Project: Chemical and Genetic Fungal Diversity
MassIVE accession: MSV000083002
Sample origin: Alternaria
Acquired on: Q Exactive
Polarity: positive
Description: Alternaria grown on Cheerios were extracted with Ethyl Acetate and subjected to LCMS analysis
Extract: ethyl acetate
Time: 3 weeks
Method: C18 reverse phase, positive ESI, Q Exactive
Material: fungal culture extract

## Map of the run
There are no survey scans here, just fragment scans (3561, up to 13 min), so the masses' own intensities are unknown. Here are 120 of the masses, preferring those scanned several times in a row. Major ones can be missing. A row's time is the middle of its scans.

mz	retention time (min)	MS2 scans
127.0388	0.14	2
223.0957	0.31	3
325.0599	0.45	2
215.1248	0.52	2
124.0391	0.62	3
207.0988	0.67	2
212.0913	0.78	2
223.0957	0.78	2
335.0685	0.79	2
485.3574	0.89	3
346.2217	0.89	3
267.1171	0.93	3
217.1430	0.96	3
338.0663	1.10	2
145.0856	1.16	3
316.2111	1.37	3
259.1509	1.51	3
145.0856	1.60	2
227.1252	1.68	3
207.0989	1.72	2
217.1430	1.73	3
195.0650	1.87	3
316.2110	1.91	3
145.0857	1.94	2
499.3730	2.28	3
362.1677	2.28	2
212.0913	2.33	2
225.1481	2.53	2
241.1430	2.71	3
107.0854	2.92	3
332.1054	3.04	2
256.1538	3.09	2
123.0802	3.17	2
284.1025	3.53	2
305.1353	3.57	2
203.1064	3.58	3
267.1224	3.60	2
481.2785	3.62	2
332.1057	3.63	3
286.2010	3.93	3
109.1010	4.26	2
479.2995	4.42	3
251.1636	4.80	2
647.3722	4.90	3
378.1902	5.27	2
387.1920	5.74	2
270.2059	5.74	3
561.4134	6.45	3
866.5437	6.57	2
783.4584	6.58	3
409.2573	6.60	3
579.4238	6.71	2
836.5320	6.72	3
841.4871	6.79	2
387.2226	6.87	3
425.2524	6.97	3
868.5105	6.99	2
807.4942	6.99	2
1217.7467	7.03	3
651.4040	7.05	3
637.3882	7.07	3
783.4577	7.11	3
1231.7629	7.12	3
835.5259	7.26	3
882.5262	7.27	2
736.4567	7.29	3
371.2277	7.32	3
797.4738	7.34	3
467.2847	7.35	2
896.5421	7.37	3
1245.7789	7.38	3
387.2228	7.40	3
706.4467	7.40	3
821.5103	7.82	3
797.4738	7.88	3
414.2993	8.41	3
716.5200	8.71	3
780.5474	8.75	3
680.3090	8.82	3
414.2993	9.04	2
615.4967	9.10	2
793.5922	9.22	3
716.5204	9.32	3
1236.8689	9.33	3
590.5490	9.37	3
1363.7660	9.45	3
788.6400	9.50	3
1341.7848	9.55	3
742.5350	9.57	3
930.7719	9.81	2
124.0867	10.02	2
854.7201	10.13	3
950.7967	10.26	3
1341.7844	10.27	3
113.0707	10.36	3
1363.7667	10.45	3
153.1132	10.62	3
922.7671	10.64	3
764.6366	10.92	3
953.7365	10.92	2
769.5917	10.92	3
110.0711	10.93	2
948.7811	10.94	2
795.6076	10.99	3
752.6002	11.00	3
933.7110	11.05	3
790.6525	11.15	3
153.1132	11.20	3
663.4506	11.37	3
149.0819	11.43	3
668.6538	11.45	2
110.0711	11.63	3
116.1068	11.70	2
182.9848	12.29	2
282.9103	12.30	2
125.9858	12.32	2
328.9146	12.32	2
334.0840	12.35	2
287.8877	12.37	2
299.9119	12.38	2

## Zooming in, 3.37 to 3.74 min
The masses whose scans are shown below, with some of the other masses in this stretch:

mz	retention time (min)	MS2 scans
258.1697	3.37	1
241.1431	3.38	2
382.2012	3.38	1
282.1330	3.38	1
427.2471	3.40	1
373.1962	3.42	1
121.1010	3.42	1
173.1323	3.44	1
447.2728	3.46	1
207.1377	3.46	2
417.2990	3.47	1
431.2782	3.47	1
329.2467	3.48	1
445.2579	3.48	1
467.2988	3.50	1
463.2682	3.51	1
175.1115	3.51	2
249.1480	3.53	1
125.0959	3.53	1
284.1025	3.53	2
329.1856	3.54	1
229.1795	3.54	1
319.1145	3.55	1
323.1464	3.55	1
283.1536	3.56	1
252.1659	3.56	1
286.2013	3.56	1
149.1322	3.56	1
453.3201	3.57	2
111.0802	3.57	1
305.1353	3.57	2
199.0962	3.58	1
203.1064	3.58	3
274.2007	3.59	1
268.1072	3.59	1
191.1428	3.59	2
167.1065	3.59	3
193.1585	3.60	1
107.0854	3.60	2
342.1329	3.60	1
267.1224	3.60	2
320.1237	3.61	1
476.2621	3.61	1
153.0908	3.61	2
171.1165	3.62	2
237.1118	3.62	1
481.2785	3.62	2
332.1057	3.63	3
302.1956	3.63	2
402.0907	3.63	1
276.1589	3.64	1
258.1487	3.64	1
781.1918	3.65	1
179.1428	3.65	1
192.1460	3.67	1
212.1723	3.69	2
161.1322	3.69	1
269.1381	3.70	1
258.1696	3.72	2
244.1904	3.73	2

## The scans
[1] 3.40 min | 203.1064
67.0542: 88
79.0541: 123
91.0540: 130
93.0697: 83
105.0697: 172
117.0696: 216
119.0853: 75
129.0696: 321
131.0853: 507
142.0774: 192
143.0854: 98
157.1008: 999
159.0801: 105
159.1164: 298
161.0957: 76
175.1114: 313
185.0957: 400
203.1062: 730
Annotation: Composition C13H15O2+; not identified further. (p = 1.00).
Peak formulas, by exact mass:
203.1062 C13H15O2+ precursor
185.0957 C13H13O+ (loss of H2O)
175.1114 C12H15O+ (loss of CO)
161.0957 C11H13O+ (loss of C2H2O)
159.1164 C12H15+ (loss of CO2)
159.0801 C11H11O+ (loss of C2H4O)
157.1008 C12H13+ (loss of CH2O2)
143.0854 C11H11+ (loss of C2H4O2)
142.0774 C11H10+•
131.0853 C10H11+ (loss of C3H4O2)
129.0696 C10H9+ (loss of C3H6O2)
119.0853 C9H11+ (loss of C4H4O2)
117.0696 C9H9+ (loss of C4H6O2)
105.0697 C8H9+ (loss of C5H6O2)
93.0697 C7H9+
91.0540 C7H7+
79.0541 C6H7+
67.0542 C5H7+

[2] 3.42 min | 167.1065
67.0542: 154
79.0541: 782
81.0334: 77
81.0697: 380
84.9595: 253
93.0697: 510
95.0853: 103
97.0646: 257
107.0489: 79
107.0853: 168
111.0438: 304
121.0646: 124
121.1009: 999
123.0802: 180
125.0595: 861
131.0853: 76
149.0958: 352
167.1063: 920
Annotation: Composition C10H15O2+; not identified further. (p = 1.00).
Peak formulas, by exact mass:
167.1063 C10H15O2+ precursor
149.0958 C10H13O+ (loss of H2O)
131.0853 C10H11+ (loss of 2 H2O)
125.0595 C7H9O2+ (loss of C3H6)
123.0802 C8H11O+ (loss of C2H4O)
121.0646 C8H9O+ (loss of C2H6O)
111.0438 C6H7O2+ (loss of C4H8)
107.0853 C8H11+ (loss of C2H4O2)
107.0489 C7H7O+ (loss of C3H8O)
97.0646 C6H9O+ (loss of C4H6O)
95.0853 C7H11+ (loss of C3H4O2)
93.0697 C7H9+ (loss of C3H6O2)
81.0697 C6H9+ (loss of C4H6O2)
81.0334 C5H5O+ (loss of C5H10O)
79.0541 C6H7+ (loss of C4H8O2)
67.0542 C5H7+

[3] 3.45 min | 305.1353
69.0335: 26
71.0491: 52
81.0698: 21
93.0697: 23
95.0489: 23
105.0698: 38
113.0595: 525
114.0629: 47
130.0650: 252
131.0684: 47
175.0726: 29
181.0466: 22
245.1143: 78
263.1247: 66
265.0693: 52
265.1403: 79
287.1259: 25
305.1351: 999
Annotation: Likely formula C15H22O5 ([M+Na]+, ion C15H22NaO5+). (p = 0.92).
Peak formulas, by exact mass:
305.1351 C15H22NaO5+ precursor
263.1247 C13H20NaO4+ (loss of C2H2O)
245.1143 C13H18NaO3+ (loss of C2H4O2)
181.0466 C7H10NaO4+
175.0726 C9H12NaO2+
113.0595 C6H9O2+
105.0698 C8H9+
95.0489 C6H7O+
93.0697 C7H9+
71.0491 C4H7O+
69.0335 C4H5O+

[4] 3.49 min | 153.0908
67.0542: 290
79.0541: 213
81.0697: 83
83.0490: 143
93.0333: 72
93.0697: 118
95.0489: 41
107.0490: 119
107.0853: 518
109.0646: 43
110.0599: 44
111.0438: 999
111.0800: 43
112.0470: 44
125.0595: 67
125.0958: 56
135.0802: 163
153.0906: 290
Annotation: Composition C9H13O2+; not identified further. (p = 1.00).
Peak formulas, by exact mass:
153.0906 C9H13O2+ precursor
135.0802 C9H11O+ (loss of H2O)
125.0958 C8H13O+ (loss of CO)
125.0595 C7H9O2+ (loss of C2H4)
111.0800 C7H11O+ (loss of C2H2O)
111.0438 C6H7O2+ (loss of C3H6)
109.0646 C7H9O+ (loss of C2H4O)
107.0853 C8H11+ (loss of CH2O2)
107.0490 C7H7O+ (loss of C2H6O)
95.0489 C6H7O+ (loss of C3H6O)
93.0697 C7H9+ (loss of C2H4O2)
93.0333 C6H5O+ (loss of C3H8O)
83.0490 C5H7O+ (loss of C4H6O)
81.0697 C6H9+ (loss of C3H4O2)
79.0541 C6H7+ (loss of C3H6O2)
67.0542 C5H7+ (loss of C4H6O2)

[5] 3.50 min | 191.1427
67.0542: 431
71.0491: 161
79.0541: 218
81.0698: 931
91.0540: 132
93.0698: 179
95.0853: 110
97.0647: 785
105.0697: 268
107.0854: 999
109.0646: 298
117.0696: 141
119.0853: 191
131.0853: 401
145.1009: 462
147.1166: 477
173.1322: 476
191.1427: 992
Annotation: Composition C13H19O+; not identified further. (p = 1.00).
Peak formulas, by exact mass:
191.1427 C13H19O+ precursor
173.1322 C13H17+ (loss of H2O)
147.1166 C11H15+ (loss of C2H4O)
145.1009 C11H13+ (loss of C2H6O)
131.0853 C10H11+ (loss of C3H8O)
119.0853 C9H11+ (loss of C4H8O)
117.0696 C9H9+ (loss of C4H10O)
109.0646 C7H9O+ (loss of C6H10)
107.0854 C8H11+ (loss of C5H8O)
105.0697 C8H9+ (loss of C5H10O)
97.0647 C6H9O+ (loss of C7H10)
95.0853 C7H11+ (loss of C6H8O)
93.0698 C7H9+ (loss of C6H10O)
91.0540 C7H7+
81.0698 C6H9+
79.0541 C6H7+
71.0491 C4H7O+
67.0542 C5H7+

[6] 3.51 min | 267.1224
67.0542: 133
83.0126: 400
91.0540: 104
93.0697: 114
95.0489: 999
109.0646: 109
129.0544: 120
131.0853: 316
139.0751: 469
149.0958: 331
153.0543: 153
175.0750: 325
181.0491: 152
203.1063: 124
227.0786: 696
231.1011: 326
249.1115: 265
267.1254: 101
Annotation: Likely formula C14H18O5 ([M+H]+, ion C14H19O5+). (p = 0.95).
Peak formulas, by exact mass:
267.1254 C14H19O5+ precursor
249.1115 C14H17O4+ (loss of H2O)
231.1011 C14H15O3+ (loss of 2 H2O)
203.1063 C13H15O2+ (loss of CH2O2 + H2O)
181.0491 C9H9O4+ (loss of C5H10O)
175.0750 C11H11O2+ (loss of C3H8O3)
153.0543 C8H9O3+
149.0958 C10H13O+
139.0751 C8H11O2+
131.0853 C10H11+
129.0544 C6H9O3+
109.0646 C7H9O+
95.0489 C6H7O+
93.0697 C7H9+
91.0540 C7H7+
83.0126 C4H3O2+
67.0542 C5H7+
Structure candidates for C14H18O5 [M+H]+, most likely first:
5-hydroxyvertinolide, CC=CC=CC(=O)CC(O)C1(C)OC(=O)C(C)=C1O 18%
something else 82%

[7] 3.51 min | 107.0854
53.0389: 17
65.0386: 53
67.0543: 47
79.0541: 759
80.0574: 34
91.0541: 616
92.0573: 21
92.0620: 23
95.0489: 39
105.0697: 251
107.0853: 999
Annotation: Composition C8H11+; not identified further. (p = 1.00).
Peak formulas, by exact mass:
107.0853 C8H11+ precursor
91.0541 C7H7+ (loss of CH4)
79.0541 C6H7+ (loss of C2H4)
67.0543 C5H7+ (loss of C3H4)
65.0386 C5H5+ (loss of C3H6)

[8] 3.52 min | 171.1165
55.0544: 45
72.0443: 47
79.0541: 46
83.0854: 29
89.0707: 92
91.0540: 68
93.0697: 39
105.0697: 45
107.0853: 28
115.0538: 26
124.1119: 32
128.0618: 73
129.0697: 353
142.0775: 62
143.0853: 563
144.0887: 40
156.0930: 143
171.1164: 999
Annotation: Composition C13H15+; not identified further. (p = 0.99).
Peak formulas, by exact mass:
171.1164 C13H15+ precursor
156.0930 C12H12+•
143.0853 C11H11+ (loss of C2H4)
142.0775 C11H10+•
129.0697 C10H9+ (loss of C3H6)
128.0618 C10H8+•
115.0538 C9H7+ (loss of C4H8)
107.0853 C8H11+ (loss of C5H4)
105.0697 C8H9+ (loss of C5H6)
93.0697 C7H9+ (loss of C6H6)
91.0540 C7H7+ (loss of C6H8)
83.0854 C6H11+ (loss of C7H4)
79.0541 C6H7+ (loss of C7H8)
55.0544 C4H7+

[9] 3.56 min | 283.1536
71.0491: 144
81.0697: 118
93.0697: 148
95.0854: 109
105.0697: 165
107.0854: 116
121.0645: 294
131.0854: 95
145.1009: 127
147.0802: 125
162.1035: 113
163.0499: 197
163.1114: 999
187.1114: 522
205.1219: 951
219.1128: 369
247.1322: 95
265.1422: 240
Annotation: Comes out with scan 3, and together they fit one molecule, C15H22O5, as [M+Na]+ there and [M+H]+ here. That would make the ion C15H23O5+.
Peak formulas, by exact mass:
265.1422 C15H21O4+ (loss of H2O)
247.1322 C15H19O3+ (loss of 2 H2O)
205.1219 C13H17O2+ (loss of C2H6O3)
187.1114 C13H15O+
163.1114 C11H15O+
162.1035 C11H14O+•
147.0802 C10H11O+
145.1009 C11H13+
131.0854 C10H11+
121.0645 C8H9O+
107.0854 C8H11+
105.0697 C8H9+
95.0854 C7H11+
93.0697 C7H9+
81.0697 C6H9+
71.0491 C4H7O+

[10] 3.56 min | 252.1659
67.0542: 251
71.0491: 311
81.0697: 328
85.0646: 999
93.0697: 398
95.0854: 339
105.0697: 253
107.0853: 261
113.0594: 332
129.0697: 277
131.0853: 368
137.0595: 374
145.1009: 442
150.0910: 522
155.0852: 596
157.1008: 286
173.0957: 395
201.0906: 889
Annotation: Not annotated.

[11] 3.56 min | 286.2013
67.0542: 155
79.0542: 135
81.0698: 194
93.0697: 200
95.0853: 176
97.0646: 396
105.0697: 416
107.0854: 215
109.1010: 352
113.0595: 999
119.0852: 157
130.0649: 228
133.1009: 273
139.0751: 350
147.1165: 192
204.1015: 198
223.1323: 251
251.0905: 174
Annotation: Composition C15H28NO4+; not identified further. (p = 0.96).
Peak formulas, by exact mass:
223.1323 C13H19O3+
147.1165 C11H15+
139.0751 C8H11O2+
133.1009 C10H13+
119.0852 C9H11+
113.0595 C6H9O2+
109.1010 C8H13+
107.0854 C8H11+
105.0697 C8H9+
97.0646 C6H9O+
95.0853 C7H11+
93.0697 C7H9+
81.0698 C6H9+
79.0542 C6H7+
67.0542 C5H7+

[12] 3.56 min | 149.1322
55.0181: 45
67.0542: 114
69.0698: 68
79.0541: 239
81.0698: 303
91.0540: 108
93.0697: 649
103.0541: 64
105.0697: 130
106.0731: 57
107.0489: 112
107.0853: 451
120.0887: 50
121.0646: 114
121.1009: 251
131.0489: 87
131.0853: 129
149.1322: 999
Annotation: Composition C11H17+; not identified further. (p = 1.00).
Peak formulas, by exact mass:
149.1322 C11H17+ precursor
107.0853 C8H11+ (loss of C3H6)
105.0697 C8H9+ (loss of C3H8)
93.0697 C7H9+ (loss of C4H8)
91.0540 C7H7+ (loss of C4H10)
81.0698 C6H9+ (loss of C5H8)
79.0541 C6H7+ (loss of C5H10)
69.0698 C5H9+ (loss of C6H8)
67.0542 C5H7+ (loss of C6H10)

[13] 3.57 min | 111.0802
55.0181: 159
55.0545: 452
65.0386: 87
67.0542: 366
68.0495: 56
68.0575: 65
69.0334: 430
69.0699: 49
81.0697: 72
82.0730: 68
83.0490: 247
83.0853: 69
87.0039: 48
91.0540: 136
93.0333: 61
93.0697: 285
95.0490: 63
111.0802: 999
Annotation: Composition C7H11O+; not identified further. (p = 1.00).
Peak formulas, by exact mass:
111.0802 C7H11O+ precursor
95.0490 C6H7O+ (loss of CH4)
93.0697 C7H9+ (loss of H2O)
83.0853 C6H11+ (loss of CO)
83.0490 C5H7O+ (loss of C2H4)
81.0697 C6H9+ (loss of CH2O)
69.0699 C5H9+ (loss of C2H2O)
69.0334 C4H5O+ (loss of C3H6)
67.0542 C5H7+ (loss of C2H4O)
65.0386 C5H5+ (loss of C2H6O)
55.0545 C4H7+ (loss of C3H4O)
55.0181 C3H3O+ (loss of C4H8)

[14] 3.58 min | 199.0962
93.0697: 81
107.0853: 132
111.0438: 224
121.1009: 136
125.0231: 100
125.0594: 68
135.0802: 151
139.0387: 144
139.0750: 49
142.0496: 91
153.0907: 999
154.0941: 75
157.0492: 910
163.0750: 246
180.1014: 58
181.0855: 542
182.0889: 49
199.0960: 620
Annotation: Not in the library, but it fragments like Frequentin (CCCC=CC=CC1CC(O)C(O)C(=O)C1C=O) offset by -54.0470 = -C4H6. So [M+H]+ of C10H14O4. Treat the relationship as a lead only.
Peak formulas, by exact mass:
199.0960 C10H15O4+ precursor
181.0855 C10H13O3+ (loss of H2O)
163.0750 C10H11O2+ (loss of 2 H2O)
157.0492 C7H9O4+ (loss of C3H6)
153.0907 C9H13O2+ (loss of CH2O2)
139.0750 C8H11O2+ (loss of C2H4O2)
139.0387 C7H7O3+ (loss of C3H8O)
135.0802 C9H11O+ (loss of CH2O2 + H2O)
125.0594 C7H9O2+ (loss of C3H6O2)
111.0438 C6H7O2+ (loss of C4H8O2)
107.0853 C8H11+ (loss of C2H4O4)
93.0697 C7H9+

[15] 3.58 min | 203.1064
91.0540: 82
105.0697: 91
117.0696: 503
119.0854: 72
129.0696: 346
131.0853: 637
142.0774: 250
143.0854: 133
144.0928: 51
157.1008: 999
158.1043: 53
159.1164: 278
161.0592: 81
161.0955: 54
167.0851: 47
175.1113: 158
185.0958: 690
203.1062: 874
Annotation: Composition C13H15O2+; not identified further. May be an in-source fragment. (p = 1.00).
Peak formulas, by exact mass:
203.1062 C13H15O2+ precursor
185.0958 C13H13O+ (loss of H2O)
175.1113 C12H15O+ (loss of CO)
167.0851 C13H11+ (loss of 2 H2O)
161.0955 C11H13O+ (loss of C2H2O)
161.0592 C10H9O2+ (loss of C3H6)
159.1164 C12H15+ (loss of CO2)
157.1008 C12H13+ (loss of CH2O2)
143.0854 C11H11+ (loss of C2H4O2)
142.0774 C11H10+•
131.0853 C10H11+ (loss of C3H4O2)
129.0696 C10H9+ (loss of C3H6O2)
119.0854 C9H11+ (loss of C4H4O2)
117.0696 C9H9+ (loss of C4H6O2)
105.0697 C8H9+ (loss of C5H6O2)
91.0540 C7H7+

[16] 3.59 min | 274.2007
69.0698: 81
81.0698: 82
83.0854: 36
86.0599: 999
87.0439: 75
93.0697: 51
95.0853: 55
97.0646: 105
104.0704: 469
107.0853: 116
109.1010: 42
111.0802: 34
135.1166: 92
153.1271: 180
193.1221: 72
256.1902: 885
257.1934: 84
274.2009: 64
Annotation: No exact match. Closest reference: 3-hydroxynonanoyl GABA, CCCCCCC(O)CC(=O)NCCCC(=O)O ([M+H]+ 260.1856), shifted by +14.0157 (+CH2). Likely C14H27NO4, observed as [M+H]+. Treat the relationship as a lead only.
Peak formulas, by exact mass:
274.2009 C14H28NO4+ precursor
256.1902 C14H26NO3+ (loss of H2O)
153.1271 C10H17O+
135.1166 C10H15+
111.0802 C7H11O+
109.1010 C8H13+
107.0853 C8H11+
104.0704 C4H10NO2+
97.0646 C6H9O+
95.0853 C7H11+
93.0697 C7H9+
87.0439 C4H7O2+
86.0599 C4H8NO+
83.0854 C6H11+
81.0698 C6H9+
69.0698 C5H9+

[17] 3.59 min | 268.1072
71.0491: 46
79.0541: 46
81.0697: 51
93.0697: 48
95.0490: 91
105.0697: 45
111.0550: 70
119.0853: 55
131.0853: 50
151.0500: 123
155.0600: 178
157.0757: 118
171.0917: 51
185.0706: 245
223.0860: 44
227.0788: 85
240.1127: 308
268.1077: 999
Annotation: Likely formula C15H13N3O2 ([M+H]+, ion C15H14N3O2+). (p = 0.83).
Peak formulas, by exact mass:
268.1077 C15H14N3O2+ precursor
240.1127 C14H14N3O+ (loss of CO)
223.0860 C14H11N2O+ (loss of CH3NO)
185.0706 C11H9N2O+ (loss of C4H5NO)
171.0917 C11H11N2+ (loss of C4H3NO2)
157.0757 C10H9N2+
155.0600 C10H7N2+
151.0500 C7H7N2O2+
131.0853 C10H11+
119.0853 C9H11+
111.0550 C5H7N2O+
105.0697 C8H9+
95.0490 C6H7O+
93.0697 C7H9+
81.0697 C6H9+
79.0541 C6H7+
71.0491 C4H7O+

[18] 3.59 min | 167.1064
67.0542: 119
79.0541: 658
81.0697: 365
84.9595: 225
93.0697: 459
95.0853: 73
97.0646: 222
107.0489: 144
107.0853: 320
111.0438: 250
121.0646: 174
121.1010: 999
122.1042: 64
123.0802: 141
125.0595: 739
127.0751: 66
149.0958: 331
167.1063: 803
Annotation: Composition C10H15O2+; not identified further. (p = 1.00).
Peak formulas, by exact mass:
167.1063 C10H15O2+ precursor
149.0958 C10H13O+ (loss of H2O)
127.0751 C7H11O2+ (loss of C3H4)
125.0595 C7H9O2+ (loss of C3H6)
123.0802 C8H11O+ (loss of C2H4O)
121.0646 C8H9O+ (loss of C2H6O)
111.0438 C6H7O2+ (loss of C4H8)
107.0853 C8H11+ (loss of C2H4O2)
107.0489 C7H7O+ (loss of C3H8O)
97.0646 C6H9O+ (loss of C4H6O)
95.0853 C7H11+ (loss of C3H4O2)
93.0697 C7H9+ (loss of C3H6O2)
81.0697 C6H9+ (loss of C4H6O2)
79.0541 C6H7+ (loss of C4H8O2)
67.0542 C5H7+

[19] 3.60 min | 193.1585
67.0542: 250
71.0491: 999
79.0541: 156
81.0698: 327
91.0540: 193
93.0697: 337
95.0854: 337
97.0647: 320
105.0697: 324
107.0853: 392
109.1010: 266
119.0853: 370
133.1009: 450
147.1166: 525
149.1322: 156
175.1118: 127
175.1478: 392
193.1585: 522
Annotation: Composition C13H21O+; not identified further. (p = 1.00).
Peak formulas, by exact mass:
193.1585 C13H21O+ precursor
175.1478 C13H19+ (loss of H2O)
149.1322 C11H17+ (loss of C2H4O)
147.1166 C11H15+ (loss of C2H6O)
133.1009 C10H13+ (loss of C3H8O)
119.0853 C9H11+ (loss of C4H10O)
109.1010 C8H13+ (loss of C5H8O)
107.0853 C8H11+ (loss of C5H10O)
105.0697 C8H9+ (loss of C5H12O)
97.0647 C6H9O+ (loss of C7H12)
95.0854 C7H11+ (loss of C6H10O)
93.0697 C7H9+
91.0540 C7H7+
81.0698 C6H9+
79.0541 C6H7+
71.0491 C4H7O+
67.0542 C5H7+

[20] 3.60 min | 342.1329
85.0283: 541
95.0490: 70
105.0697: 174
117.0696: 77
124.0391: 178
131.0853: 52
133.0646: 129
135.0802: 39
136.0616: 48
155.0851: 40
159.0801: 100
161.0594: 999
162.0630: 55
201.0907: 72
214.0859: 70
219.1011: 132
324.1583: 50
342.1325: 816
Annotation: Candidate ion formulas, none certain: C19H20NO5+ 0.88. If C19H20NO5+: assigned product ions: 219.1011 C13H15O3+, 214.0859 C13H12NO2+, 201.0907 C13H13O2+, 161.0594 C10H9O2+, 159.0801 C11H11O+, 155.0851 C12H11+, 133.0646 C9H9O+, 131.0853 C10H11+, 124.0391 C6H6NO2+, 117.0696 C9H9+, 105.0697 C8H9+, 95.0490 C6H7O+, 85.0283 C4H5O2+.

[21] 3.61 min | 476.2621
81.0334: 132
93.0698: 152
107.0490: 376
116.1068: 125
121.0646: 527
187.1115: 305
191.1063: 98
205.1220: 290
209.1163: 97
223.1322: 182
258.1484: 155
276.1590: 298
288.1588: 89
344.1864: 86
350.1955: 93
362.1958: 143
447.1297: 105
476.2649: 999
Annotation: Tentative composition C26H38NO7+. A better scan would help confirm this. (p = 0.82).
Peak formulas, by exact mass:
476.2649 C26H38NO7+ precursor
362.1958 C20H28NO5+
350.1955 C19H28NO5+
288.1588 C17H22NO3+
276.1590 C16H22NO3+
258.1484 C16H20NO2+
223.1322 C13H19O3+
209.1163 C12H17O3+
205.1220 C13H17O2+
191.1063 C12H15O2+
187.1115 C13H15O+
121.0646 C8H9O+
116.1068 C6H14NO+
107.0490 C7H7O+
93.0698 C7H9+
81.0334 C5H5O+

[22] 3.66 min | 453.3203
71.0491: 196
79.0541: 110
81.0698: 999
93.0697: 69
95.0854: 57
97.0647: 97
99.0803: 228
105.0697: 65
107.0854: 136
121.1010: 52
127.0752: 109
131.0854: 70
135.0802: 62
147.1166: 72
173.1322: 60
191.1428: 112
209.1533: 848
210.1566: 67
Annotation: Composition C26H45O6+; not identified further. (p = 0.95).
Peak formulas, by exact mass:
209.1533 C13H21O2+
191.1428 C13H19O+
173.1322 C13H17+
147.1166 C11H15+
135.0802 C9H11O+
131.0854 C10H11+
127.0752 C7H11O2+
107.0854 C8H11+
105.0697 C8H9+
99.0803 C6H11O+
97.0647 C6H9O+
95.0854 C7H11+
93.0697 C7H9+
81.0698 C6H9+
79.0541 C6H7+
71.0491 C4H7O+

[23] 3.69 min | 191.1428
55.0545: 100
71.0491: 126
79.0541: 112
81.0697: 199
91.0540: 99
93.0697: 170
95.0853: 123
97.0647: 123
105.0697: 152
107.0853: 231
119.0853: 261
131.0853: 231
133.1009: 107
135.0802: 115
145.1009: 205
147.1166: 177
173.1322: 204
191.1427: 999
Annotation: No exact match. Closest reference: Dihydrojasmonic Acid, CCCCCC1C(=O)CCC1CC(=O)O ([M+H-2H2O]+ 177.1274), shifted by +14.0157 (+CH2). Ion formula C13H19O+. Suggests one more CH2 (methylated form or homolog). The link is tentative.
Peak formulas, by exact mass:
191.1427 C13H19O+ precursor
173.1322 C13H17+ (loss of H2O)
147.1166 C11H15+ (loss of C2H4O)
145.1009 C11H13+ (loss of C2H6O)
135.0802 C9H11O+ (loss of C4H8)
133.1009 C10H13+ (loss of C3H6O)
131.0853 C10H11+ (loss of C3H8O)
119.0853 C9H11+ (loss of C4H8O)
107.0853 C8H11+ (loss of C5H8O)
105.0697 C8H9+ (loss of C5H10O)
97.0647 C6H9O+ (loss of C7H10)
95.0853 C7H11+ (loss of C6H8O)
93.0697 C7H9+ (loss of C6H10O)
91.0540 C7H7+
81.0697 C6H9+
79.0541 C6H7+
71.0491 C4H7O+
55.0545 C4H7+

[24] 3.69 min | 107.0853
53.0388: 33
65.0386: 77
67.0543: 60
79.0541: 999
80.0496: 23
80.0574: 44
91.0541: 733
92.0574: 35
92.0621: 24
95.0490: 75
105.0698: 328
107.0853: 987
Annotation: Composition C8H11+; not identified further. (p = 1.00).
Peak formulas, by exact mass:
107.0853 C8H11+ precursor
91.0541 C7H7+ (loss of CH4)
79.0541 C6H7+ (loss of C2H4)
67.0543 C5H7+ (loss of C3H4)
65.0386 C5H5+ (loss of C3H6)

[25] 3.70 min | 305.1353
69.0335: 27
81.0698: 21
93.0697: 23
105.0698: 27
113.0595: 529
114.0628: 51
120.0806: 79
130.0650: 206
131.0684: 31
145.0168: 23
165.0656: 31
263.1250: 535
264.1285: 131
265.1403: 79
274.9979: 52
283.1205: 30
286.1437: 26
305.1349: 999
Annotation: Losses from the precursor: C2H2O to 263.1250. Fragments with one fitting formula: 130.0650 C9H8N+, 120.0806 C8H10N+, 113.0595 C6H9O2+, 105.0698 C8H9+, 69.0335 C4H5O+. Often a marker: 130.0650 (indole methylene); isomers are possible.

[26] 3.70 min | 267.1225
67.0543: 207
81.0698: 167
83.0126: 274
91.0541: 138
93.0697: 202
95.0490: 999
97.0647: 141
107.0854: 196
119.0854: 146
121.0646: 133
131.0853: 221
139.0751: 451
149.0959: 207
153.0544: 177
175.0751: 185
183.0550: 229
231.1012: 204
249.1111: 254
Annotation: Composition C14H19O5+; not identified further. (p = 1.00).
Peak formulas, by exact mass:
249.1111 C14H17O4+ (loss of H2O)
231.1012 C14H15O3+ (loss of 2 H2O)
175.0751 C11H11O2+ (loss of C3H8O3)
153.0544 C8H9O3+
149.0959 C10H13O+
139.0751 C8H11O2+
131.0853 C10H11+
121.0646 C8H9O+
119.0854 C9H11+
107.0854 C8H11+
97.0647 C6H9O+
95.0490 C6H7O+
93.0697 C7H9+
91.0541 C7H7+
83.0126 C4H3O2+
81.0698 C6H9+
67.0543 C5H7+

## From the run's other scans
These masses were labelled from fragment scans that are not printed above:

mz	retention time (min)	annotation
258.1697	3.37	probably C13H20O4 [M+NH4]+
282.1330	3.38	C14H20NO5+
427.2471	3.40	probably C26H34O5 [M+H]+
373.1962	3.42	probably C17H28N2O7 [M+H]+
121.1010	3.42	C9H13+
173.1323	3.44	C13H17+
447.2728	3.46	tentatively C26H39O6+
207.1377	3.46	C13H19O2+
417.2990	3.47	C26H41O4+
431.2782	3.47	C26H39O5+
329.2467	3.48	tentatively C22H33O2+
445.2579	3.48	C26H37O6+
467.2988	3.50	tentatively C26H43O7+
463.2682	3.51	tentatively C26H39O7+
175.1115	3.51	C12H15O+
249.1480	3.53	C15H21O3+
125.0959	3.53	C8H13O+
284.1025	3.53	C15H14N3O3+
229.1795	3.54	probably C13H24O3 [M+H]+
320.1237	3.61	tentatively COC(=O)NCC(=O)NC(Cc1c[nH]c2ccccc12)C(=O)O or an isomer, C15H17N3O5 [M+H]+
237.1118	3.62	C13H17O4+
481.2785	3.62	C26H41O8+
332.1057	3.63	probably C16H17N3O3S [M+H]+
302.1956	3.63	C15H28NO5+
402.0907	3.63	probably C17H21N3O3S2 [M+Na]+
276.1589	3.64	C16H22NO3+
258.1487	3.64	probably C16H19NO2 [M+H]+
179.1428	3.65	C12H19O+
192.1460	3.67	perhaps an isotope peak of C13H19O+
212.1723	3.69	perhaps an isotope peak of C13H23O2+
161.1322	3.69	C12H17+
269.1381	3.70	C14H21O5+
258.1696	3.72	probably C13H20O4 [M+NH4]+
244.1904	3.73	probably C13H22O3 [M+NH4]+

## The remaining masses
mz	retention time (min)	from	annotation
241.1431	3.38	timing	probably [M+H]+ of the molecule that gives 258.1697 (C13H20O4)
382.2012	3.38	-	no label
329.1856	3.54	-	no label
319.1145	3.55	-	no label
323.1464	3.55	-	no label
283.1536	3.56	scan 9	C15H23O5+
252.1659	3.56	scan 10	no label
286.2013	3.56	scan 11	C15H28NO4+
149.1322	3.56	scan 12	C11H17+
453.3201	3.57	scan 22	C26H45O6+
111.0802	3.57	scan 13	C7H11O+
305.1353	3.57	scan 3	probably C15H22O5 [M+Na]+
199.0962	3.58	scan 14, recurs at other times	probably C10H14O4 [M+H]+ (perhaps background, or a peak's tail)
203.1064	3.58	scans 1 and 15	C13H15O2+
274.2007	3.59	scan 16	probably C14H27NO4 [M+H]+
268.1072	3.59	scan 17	probably C15H13N3O2 [M+H]+
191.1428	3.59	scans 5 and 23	C13H19O+
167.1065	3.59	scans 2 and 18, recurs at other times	C10H15O2+ (perhaps background, or a peak's tail)
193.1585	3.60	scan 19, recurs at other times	C13H21O+ (perhaps background, or a peak's tail)
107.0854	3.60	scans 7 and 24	C8H11+
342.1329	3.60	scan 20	no label
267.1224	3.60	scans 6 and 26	probably C14H18O5 [M+H]+
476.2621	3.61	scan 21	tentatively C26H38NO7+
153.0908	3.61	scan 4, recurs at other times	C9H13O2+ (perhaps background, or a peak's tail)
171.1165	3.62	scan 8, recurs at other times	C13H15+ (perhaps background, or a peak's tail)
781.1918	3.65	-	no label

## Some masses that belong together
- At 3.37 min, 2 masses probably come from one molecule, C13H20O4: 258.1697 [M+NH4]+ and 241.1431 [M+H]+.